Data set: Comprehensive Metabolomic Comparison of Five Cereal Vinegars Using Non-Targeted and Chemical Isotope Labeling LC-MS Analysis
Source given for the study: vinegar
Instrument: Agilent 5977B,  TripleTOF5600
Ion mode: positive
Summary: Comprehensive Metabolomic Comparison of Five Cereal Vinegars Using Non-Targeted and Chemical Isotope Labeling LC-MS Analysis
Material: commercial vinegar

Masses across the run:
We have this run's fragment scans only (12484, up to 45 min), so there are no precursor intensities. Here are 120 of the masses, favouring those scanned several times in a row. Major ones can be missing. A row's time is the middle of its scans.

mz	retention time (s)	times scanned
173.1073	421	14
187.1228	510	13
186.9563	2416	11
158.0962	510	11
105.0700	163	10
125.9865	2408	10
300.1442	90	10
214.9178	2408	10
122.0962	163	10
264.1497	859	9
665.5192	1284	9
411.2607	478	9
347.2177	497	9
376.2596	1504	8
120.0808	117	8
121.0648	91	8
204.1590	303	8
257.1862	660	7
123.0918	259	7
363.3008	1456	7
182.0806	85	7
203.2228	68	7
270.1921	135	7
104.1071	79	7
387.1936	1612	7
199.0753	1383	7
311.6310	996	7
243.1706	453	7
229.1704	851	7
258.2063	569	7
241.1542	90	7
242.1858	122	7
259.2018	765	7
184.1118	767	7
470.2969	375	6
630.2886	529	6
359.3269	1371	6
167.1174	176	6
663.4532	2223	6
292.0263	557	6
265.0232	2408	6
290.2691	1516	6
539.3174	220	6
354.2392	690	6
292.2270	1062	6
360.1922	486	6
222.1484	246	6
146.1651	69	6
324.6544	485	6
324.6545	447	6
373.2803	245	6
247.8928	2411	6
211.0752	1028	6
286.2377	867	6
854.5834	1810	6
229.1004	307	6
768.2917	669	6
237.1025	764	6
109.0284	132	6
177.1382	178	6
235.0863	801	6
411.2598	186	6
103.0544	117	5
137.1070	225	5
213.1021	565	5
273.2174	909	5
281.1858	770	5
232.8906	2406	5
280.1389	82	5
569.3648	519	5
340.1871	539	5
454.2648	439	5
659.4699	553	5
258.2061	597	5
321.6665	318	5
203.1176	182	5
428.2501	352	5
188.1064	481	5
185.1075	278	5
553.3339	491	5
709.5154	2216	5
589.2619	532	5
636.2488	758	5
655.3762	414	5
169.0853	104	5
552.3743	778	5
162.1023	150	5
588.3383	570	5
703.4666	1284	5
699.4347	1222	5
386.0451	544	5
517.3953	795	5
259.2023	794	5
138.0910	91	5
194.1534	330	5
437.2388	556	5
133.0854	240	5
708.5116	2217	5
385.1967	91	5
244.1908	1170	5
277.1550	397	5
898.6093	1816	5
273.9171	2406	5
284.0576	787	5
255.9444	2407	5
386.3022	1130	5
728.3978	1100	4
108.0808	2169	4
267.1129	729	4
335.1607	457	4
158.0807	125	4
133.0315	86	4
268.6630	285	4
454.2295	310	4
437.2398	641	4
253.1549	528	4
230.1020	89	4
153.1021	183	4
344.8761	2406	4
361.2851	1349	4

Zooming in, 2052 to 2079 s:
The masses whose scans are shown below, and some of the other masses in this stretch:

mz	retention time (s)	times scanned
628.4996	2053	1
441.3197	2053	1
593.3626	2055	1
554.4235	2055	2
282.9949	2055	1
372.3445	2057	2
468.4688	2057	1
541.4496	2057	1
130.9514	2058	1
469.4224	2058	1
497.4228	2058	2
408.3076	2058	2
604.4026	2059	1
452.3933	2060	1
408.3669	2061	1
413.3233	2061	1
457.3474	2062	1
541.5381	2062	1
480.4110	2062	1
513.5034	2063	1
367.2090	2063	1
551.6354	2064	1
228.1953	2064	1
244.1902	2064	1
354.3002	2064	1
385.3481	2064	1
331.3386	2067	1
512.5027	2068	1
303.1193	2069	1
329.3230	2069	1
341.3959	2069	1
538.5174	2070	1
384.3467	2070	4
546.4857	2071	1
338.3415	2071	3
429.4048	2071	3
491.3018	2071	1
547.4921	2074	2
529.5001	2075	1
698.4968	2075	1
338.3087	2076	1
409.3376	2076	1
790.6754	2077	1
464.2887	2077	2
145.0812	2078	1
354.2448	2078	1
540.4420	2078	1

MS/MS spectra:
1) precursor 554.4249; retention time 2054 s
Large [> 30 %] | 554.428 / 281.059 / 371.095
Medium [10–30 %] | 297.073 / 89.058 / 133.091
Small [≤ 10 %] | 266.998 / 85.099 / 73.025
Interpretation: Tentative composition C28H60NO9+. This spectrum alone may not be enough to confirm it.

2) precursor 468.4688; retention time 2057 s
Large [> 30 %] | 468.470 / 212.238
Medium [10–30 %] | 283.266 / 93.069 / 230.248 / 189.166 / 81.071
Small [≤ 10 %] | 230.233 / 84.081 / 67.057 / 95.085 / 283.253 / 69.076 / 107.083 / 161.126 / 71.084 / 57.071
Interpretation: By mass alone: 93.069 C7H9+, 84.081 C5H10N+. Often a marker: 84.081 (lysine or pipecolate immonium); isomers are possible. No formula scored well. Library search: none.

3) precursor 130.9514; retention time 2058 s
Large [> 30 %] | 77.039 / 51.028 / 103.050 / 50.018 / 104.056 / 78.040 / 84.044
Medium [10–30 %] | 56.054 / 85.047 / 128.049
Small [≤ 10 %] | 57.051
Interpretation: No formula scored well. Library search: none.

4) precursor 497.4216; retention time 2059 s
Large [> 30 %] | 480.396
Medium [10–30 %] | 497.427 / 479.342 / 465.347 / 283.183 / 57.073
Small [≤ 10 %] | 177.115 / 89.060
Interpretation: Mass differences fit NH3 to 480.396. Ranked ion formulas (unconfirmed): C31H53N4O+, score 0.71; C28H57N4OS+, score 0.09. If right, neutral C31H52N4O, [M+H]+. If C31H53N4O+: fragment formulas: 480.396 C31H50N3O+, 283.183 C18H23N2O+. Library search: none.

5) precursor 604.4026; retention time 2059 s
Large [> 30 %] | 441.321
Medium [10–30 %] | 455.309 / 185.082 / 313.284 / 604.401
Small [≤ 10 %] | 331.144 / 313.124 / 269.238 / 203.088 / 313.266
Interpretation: Tentative composition C31H58NO10+. A better scan would help confirm this. (p = 0.70).
Assigned peaks: m/z 604.401 C31H58NO10+ precursor | m/z 441.321 C25H45O6+ | m/z 185.082 C9H13O4+

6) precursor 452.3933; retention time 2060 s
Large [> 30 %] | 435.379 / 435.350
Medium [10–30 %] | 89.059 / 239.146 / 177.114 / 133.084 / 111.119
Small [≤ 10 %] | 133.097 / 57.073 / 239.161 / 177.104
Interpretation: The ion is C24H54NO6+. A better scan would help confirm this. Some main peaks are unassigned, so the spectrum may be mixed.

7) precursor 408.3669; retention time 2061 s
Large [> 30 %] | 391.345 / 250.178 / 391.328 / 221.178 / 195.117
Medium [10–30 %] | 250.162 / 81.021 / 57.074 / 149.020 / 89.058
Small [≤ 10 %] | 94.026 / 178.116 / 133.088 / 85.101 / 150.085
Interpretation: The ion is C22H50NO5+. A better scan would help confirm this.

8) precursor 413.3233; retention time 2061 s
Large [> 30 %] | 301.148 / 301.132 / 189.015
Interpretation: The ion is C22H46NaO5+. Another ion of the same compound would help confirm this.

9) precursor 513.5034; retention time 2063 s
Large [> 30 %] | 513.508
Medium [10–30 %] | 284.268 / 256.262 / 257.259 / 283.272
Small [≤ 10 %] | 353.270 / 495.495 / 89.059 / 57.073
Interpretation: Mass differences fit H2O to 495.495. By mass alone: 89.059 C4H9O2+. No formula scored well. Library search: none.

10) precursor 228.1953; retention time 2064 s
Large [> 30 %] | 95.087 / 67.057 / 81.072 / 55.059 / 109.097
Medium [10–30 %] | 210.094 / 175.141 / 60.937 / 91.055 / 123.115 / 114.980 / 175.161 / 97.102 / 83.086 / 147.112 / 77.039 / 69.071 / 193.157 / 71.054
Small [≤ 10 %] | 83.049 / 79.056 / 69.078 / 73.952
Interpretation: The ion is C13H26NO2+. A better scan would help confirm this. Some main peaks are unassigned, so the spectrum may be mixed.

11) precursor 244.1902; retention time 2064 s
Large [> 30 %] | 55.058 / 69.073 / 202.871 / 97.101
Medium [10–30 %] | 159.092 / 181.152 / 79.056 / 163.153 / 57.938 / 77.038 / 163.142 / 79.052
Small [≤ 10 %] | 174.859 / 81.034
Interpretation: The ion is C13H26NO3+. A better scan would help confirm this. Some main peaks are unassigned, so the spectrum may be mixed.

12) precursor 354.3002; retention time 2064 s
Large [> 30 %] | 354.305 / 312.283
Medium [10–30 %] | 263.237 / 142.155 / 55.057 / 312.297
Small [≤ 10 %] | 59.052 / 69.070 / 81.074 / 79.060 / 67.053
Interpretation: Mass differences fit C3H9NO2 to 263.237. By mass alone: 69.070 C5H9+. No formula scored well. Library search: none.

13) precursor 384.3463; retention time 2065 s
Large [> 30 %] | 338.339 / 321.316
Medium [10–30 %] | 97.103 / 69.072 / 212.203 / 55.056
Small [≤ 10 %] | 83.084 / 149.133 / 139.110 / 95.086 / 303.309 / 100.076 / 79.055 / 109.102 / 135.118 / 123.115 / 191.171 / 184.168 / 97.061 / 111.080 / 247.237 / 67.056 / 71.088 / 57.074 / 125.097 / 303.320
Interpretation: The ion is C23H46NO3+. A better scan would help confirm this.

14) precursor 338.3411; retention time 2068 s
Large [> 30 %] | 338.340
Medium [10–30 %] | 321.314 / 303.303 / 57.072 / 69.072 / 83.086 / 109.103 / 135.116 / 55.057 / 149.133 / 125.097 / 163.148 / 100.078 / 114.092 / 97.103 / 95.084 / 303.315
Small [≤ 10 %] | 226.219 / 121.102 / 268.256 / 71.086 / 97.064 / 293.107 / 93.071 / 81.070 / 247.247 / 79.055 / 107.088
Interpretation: Tentatively the lipid FA 22:1 amide (C22H43NO, [M+H]+).

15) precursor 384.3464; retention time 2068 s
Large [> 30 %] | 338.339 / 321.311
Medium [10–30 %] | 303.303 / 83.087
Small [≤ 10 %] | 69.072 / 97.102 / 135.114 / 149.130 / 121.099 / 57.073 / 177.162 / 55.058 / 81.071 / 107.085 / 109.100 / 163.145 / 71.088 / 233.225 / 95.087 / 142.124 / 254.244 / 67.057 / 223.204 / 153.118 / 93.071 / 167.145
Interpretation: Ion C23H46NO3+, likely [M+H]+ of C23H45NO3; structure open. A better scan would help confirm this. (p = 0.91).
Assigned peaks: m/z 338.339 C22H44NO+ | m/z 303.303 C22H39+ | m/z 109.100 C8H13+ | m/z 107.085 C8H11+ | m/z 97.102 C7H13+ | m/z 81.071 C6H9+

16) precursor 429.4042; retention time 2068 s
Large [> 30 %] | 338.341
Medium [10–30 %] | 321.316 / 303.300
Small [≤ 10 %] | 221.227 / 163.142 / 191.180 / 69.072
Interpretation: The ion is C25H53N2O3+. (p = 0.97).
Assigned peaks: m/z 338.341 C22H44NO+ | m/z 321.316 C22H41O+ | m/z 303.300 C17H39N2O2+ | m/z 221.227 C16H29+

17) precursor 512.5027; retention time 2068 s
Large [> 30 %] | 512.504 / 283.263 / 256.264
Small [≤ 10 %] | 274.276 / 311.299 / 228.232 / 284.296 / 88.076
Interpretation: The ion is C32H66NO3+. (p = 0.99).
Assigned peaks: m/z 512.504 C32H66NO3+ precursor | m/z 284.296 C18H38NO+ | m/z 283.263 C18H35O2+ | m/z 256.264 C16H34NO+ | m/z 228.232 C14H30NO+

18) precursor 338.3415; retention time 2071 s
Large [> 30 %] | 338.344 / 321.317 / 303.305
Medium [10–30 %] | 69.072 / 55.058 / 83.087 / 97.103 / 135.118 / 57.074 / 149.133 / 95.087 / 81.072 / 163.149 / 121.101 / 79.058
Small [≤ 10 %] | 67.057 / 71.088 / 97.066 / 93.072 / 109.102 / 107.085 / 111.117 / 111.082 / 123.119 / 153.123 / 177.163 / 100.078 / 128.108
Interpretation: Ion C22H44NO+, likely [M+H]+ of C22H43NO; structure open.

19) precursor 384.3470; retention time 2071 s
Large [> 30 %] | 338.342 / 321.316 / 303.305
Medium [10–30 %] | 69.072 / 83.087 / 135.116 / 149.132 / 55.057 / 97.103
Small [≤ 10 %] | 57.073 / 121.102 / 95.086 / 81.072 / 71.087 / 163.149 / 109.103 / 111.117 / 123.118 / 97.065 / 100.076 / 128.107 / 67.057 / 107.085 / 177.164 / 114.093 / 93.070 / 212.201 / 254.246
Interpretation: Ion C23H46NO3+, likely [M+H]+ of C23H45NO3; structure open. (p = 0.96).
Assigned peaks: m/z 338.342 C22H44NO+ | m/z 321.316 C22H41O+ | m/z 303.305 C22H39+ | m/z 177.164 C13H21+ | m/z 163.149 C12H19+ | m/z 149.132 C11H17+ | m/z 135.116 C10H15+ | m/z 128.107 C7H14NO+ | m/z 123.118 C9H15+ | m/z 121.102 C9H13+ | m/z 111.117 C8H15+ | m/z 107.085 C8H11+ | m/z 100.076 C5H10NO+ | m/z 97.065 C6H9O+ | m/z 95.086 C7H11+ | m/z 83.087 C6H11+

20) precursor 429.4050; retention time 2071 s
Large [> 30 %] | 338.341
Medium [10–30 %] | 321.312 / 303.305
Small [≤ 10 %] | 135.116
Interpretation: The ion is C25H53N2O3+. (p = 0.97).
Assigned peaks: m/z 338.341 C22H44NO+ | m/z 303.305 C22H39+

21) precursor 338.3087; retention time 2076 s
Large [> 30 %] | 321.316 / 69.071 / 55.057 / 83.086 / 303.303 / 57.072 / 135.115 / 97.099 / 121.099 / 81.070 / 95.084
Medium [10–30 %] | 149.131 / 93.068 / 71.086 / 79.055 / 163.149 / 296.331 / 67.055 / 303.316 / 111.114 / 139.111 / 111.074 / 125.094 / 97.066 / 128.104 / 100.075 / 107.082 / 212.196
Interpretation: By mass alone: 163.149 C12H19+, 83.086 C6H11+, 81.070 C6H9+, 79.055 C6H7+, 71.086 C5H11+, 69.071 C5H9+, 67.055 C5H7+. No formula scored well. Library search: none.

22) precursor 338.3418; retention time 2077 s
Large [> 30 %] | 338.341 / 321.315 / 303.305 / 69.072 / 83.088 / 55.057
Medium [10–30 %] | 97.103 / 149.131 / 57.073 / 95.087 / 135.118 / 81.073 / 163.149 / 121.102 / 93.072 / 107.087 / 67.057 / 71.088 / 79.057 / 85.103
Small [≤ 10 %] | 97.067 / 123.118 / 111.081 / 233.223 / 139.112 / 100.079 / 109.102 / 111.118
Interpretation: The ion is C22H44NO+. A better scan would help confirm this.

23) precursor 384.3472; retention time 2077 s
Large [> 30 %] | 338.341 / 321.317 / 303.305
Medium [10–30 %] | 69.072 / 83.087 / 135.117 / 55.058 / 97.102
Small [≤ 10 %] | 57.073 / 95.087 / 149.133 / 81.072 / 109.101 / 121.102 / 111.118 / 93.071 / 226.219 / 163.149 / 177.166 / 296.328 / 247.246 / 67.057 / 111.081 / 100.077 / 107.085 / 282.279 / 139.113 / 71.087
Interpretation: Ion C23H46NO3+, likely [M+H]+ of C23H45NO3; structure open. (p = 0.93).
Assigned peaks: m/z 338.341 C22H44NO+ | m/z 321.317 C22H41O+ | m/z 303.305 C22H39+ | m/z 163.149 C12H19+ | m/z 149.133 C11H17+ | m/z 135.117 C10H15+ | m/z 121.102 C9H13+ | m/z 111.118 C8H15+ | m/z 111.081 C7H11O+ | m/z 109.101 C8H13+ | m/z 100.077 C5H10NO+ | m/z 97.102 C7H13+ | m/z 93.071 C7H9+ | m/z 83.087 C6H11+

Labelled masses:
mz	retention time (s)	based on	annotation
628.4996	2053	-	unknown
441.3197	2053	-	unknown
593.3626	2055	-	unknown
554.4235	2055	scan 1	tentatively C28H60NO9+
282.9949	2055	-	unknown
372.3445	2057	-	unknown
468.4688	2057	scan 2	unknown
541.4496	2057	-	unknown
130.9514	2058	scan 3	unknown
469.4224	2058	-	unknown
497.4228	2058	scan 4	unknown
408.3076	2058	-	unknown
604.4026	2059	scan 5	tentatively C31H58NO10+
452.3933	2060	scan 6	probably C24H54NO6+ (the spectrum may be mixed)
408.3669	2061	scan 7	probably C22H50NO5+
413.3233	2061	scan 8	probably C22H46NaO5+
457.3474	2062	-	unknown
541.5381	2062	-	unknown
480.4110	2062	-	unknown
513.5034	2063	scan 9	unknown
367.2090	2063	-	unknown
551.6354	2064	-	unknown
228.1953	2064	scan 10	probably C13H26NO2+ (the spectrum may be mixed)
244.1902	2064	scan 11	probably C13H26NO3+ (the spectrum may be mixed)
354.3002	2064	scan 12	unknown
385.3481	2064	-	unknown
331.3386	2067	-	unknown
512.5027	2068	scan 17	C32H66NO3+
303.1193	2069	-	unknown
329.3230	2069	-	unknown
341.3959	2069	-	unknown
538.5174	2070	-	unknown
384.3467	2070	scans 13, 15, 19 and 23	probably C23H45NO3 [M+H]+
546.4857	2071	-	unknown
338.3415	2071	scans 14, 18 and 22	tentatively FA 22:1 amide, C22H43NO [M+H]+, usually a lab contaminant
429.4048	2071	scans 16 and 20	C25H53N2O3+
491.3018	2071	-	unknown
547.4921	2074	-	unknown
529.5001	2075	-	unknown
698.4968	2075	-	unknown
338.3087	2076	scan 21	unknown
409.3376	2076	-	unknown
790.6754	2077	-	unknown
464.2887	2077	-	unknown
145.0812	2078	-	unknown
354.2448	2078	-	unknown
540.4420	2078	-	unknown